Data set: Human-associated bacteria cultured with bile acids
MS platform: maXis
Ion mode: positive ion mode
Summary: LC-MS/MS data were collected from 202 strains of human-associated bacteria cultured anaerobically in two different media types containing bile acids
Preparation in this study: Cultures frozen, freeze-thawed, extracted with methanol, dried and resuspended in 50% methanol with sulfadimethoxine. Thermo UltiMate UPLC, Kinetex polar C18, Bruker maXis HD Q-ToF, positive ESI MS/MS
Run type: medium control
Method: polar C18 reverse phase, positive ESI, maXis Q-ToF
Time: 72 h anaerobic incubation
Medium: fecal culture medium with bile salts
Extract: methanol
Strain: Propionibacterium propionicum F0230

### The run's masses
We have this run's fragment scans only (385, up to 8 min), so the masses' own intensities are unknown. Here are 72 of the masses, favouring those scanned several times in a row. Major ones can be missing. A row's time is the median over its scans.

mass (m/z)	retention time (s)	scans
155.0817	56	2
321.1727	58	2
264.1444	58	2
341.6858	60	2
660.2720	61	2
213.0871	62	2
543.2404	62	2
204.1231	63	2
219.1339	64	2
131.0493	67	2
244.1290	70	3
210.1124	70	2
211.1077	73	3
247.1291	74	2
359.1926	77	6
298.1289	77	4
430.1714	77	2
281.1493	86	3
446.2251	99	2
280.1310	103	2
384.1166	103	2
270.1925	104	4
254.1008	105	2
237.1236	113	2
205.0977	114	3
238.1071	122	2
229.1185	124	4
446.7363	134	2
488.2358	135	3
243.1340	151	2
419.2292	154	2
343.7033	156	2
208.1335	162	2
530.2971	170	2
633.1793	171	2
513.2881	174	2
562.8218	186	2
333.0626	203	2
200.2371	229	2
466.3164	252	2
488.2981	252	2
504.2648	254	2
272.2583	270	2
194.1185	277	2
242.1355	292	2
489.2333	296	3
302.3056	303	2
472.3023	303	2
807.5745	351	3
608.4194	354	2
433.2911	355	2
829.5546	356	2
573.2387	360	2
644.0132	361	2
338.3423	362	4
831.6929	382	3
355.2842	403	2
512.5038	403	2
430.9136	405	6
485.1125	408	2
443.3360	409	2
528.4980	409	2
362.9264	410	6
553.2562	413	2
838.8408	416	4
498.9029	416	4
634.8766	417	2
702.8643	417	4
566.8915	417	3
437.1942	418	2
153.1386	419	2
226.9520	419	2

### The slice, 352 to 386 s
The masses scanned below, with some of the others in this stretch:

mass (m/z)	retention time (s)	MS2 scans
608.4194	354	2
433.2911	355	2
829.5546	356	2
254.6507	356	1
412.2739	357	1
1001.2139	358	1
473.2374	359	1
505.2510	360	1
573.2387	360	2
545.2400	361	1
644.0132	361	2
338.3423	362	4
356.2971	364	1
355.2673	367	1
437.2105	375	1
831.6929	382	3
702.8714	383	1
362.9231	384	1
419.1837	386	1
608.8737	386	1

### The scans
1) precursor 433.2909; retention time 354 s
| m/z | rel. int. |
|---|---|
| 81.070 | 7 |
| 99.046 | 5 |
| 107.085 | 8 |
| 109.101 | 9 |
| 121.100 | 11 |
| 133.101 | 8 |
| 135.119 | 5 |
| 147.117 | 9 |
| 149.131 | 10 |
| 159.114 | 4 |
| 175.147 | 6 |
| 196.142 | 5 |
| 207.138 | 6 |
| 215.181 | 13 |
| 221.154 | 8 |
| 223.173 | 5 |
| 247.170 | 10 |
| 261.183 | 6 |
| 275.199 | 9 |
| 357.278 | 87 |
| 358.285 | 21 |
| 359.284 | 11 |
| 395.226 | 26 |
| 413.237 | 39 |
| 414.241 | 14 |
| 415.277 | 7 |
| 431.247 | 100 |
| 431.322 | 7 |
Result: Composition C24H42NaO5+; not identified further. Another ion of the same compound would help confirm this. Much of the strong signal is not assigned to this ion.

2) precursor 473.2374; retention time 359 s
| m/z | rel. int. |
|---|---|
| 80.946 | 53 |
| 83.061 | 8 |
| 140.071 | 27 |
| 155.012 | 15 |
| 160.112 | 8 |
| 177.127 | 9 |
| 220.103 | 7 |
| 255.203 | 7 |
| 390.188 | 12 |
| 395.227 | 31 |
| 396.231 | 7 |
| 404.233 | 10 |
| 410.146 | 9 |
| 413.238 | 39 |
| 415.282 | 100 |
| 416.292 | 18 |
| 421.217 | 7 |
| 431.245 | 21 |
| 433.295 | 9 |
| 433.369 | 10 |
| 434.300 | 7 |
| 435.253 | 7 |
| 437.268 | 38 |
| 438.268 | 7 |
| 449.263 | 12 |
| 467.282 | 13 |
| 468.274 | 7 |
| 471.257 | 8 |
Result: Small ions: 160.112 C11H14N+, 83.061 C4H7N2+. No formula scored well. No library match.

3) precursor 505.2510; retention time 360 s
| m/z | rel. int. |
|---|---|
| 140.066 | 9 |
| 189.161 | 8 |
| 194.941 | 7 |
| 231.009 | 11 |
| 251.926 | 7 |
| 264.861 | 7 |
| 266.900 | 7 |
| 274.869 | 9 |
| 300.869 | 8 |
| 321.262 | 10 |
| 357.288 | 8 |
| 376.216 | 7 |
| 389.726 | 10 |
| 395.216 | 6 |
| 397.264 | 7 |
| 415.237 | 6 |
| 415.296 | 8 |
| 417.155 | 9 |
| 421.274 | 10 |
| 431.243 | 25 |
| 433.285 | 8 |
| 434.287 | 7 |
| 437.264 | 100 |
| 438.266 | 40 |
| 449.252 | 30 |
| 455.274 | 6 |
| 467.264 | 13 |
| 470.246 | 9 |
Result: Tentative composition C25H37N4O5S+. A better scan would help confirm this. Much of the strong signal is not assigned to this ion.

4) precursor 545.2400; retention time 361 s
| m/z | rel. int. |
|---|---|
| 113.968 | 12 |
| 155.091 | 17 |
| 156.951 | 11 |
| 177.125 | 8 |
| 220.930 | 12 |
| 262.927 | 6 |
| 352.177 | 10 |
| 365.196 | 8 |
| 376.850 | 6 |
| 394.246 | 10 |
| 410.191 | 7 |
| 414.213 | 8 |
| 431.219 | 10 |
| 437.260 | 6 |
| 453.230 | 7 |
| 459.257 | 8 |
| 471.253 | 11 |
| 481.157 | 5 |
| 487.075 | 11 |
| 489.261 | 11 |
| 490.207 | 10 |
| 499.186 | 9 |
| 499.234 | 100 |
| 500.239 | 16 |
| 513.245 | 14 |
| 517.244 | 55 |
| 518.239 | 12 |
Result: Neutral losses: CO to 517.244, CH2O2 to 499.234. No formula scored well. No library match.

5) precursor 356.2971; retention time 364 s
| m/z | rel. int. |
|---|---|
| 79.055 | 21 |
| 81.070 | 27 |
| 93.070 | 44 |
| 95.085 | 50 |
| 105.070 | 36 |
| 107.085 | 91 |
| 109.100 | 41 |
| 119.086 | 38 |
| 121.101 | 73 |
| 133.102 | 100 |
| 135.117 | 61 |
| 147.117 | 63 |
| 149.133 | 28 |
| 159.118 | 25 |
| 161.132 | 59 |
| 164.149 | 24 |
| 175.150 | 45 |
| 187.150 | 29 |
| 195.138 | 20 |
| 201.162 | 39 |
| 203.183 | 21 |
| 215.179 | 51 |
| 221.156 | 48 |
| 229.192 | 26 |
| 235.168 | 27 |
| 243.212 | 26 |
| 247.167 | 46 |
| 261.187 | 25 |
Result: Tentative composition C24H38NO+. A better scan would help confirm this. (p = 0.77).
Peak formulas, by exact mass:
- 215.179 C16H23+
- 161.132 C12H17+
- 159.118 C12H15+
- 149.133 C11H17+
- 147.117 C11H15+
- 135.117 C10H15+
- 133.102 C10H13+
- 121.101 C9H13+
- 119.086 C9H11+
- 109.100 C8H13+
- 107.085 C8H11+
- 105.070 C8H9+
- 95.085 C7H11+
- 93.070 C7H9+
- 81.070 C6H9+
- 79.055 C6H7+

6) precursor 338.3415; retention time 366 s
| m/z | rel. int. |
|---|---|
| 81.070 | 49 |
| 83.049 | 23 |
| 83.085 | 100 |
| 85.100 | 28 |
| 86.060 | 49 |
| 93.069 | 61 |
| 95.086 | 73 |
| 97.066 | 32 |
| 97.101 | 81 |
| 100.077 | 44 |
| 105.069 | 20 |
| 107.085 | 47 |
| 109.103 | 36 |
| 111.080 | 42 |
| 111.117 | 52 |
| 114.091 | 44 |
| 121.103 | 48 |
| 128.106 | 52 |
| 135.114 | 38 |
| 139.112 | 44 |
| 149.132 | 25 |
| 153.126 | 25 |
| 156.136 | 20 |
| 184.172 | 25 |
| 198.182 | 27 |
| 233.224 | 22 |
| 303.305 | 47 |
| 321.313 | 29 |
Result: Likely formula C22H43NO ([M+H]+, ion C22H44NO+). (p = 0.93). Likely class: Fatty Acyls.
Peak formulas, by exact mass:
- 303.305 C22H39+
- 149.132 C11H17+
- 139.112 C9H15O+
- 128.106 C7H14NO+
- 114.091 C6H12NO+
- 111.117 C8H15+
- 111.080 C7H11O+
- 107.085 C8H11+
- 105.069 C8H9+
- 97.101 C7H13+
- 95.086 C7H11+
- 93.069 C7H9+
- 86.060 C4H8NO+
- 85.100 C6H13+
- 83.085 C6H11+
- 83.049 C5H7O+
- 81.070 C6H9+

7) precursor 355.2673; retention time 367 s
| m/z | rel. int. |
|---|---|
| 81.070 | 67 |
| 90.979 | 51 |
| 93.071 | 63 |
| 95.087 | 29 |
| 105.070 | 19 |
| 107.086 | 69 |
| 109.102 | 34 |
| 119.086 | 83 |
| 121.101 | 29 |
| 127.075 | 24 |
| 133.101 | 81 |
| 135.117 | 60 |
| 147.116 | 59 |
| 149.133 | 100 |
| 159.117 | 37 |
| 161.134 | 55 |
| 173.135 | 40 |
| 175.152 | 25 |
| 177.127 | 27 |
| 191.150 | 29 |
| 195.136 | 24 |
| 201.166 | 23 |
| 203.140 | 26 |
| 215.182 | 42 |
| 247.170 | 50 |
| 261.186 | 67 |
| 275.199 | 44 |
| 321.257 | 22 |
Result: Small ions: 149.133 C11H17+, 147.116 C11H15+, 135.117 C10H15+, 133.101 C10H13+, 121.101 C9H13+, 119.086 C9H11+, 109.102 C8H13+, 107.086 C8H11+, 105.070 C8H9+, 93.071 C7H9+, 81.070 C6H9+. Ranked ion formulas (unconfirmed): C21H39O2S+ 0.11. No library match.

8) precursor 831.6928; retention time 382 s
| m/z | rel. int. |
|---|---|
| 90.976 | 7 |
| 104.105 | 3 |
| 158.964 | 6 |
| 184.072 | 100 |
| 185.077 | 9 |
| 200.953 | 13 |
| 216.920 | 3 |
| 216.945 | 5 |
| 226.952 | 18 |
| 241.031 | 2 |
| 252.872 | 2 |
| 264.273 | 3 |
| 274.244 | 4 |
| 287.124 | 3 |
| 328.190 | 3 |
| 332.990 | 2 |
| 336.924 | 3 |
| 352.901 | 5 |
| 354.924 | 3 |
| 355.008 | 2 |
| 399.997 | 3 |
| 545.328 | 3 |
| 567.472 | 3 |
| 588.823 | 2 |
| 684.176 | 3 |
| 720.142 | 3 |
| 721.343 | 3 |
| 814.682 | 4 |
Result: Tentative composition C47H96N2O7P+. (p = 0.74)

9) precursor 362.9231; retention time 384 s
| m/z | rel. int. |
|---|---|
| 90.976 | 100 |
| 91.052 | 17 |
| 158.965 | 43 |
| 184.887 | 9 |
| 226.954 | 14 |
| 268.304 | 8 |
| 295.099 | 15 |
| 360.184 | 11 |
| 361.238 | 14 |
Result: Reads as salt cluster ion. (p = 0.80)

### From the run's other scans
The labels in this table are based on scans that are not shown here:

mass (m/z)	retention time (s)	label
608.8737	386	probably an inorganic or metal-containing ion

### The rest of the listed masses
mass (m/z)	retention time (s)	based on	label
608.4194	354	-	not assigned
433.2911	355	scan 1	probably C24H42NaO5+ (the spectrum may be mixed)
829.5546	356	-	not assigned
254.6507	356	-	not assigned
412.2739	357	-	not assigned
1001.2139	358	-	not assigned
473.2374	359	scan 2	not assigned
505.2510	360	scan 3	tentatively C25H37N4O5S+ (the spectrum may be mixed)
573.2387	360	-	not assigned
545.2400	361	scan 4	not assigned
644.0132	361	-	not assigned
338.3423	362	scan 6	probably C22H43NO [M+H]+
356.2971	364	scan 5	tentatively C24H38NO+
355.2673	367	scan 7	not assigned
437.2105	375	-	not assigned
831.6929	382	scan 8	tentatively C47H96N2O7P+
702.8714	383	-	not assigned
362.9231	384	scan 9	probably a salt cluster ion
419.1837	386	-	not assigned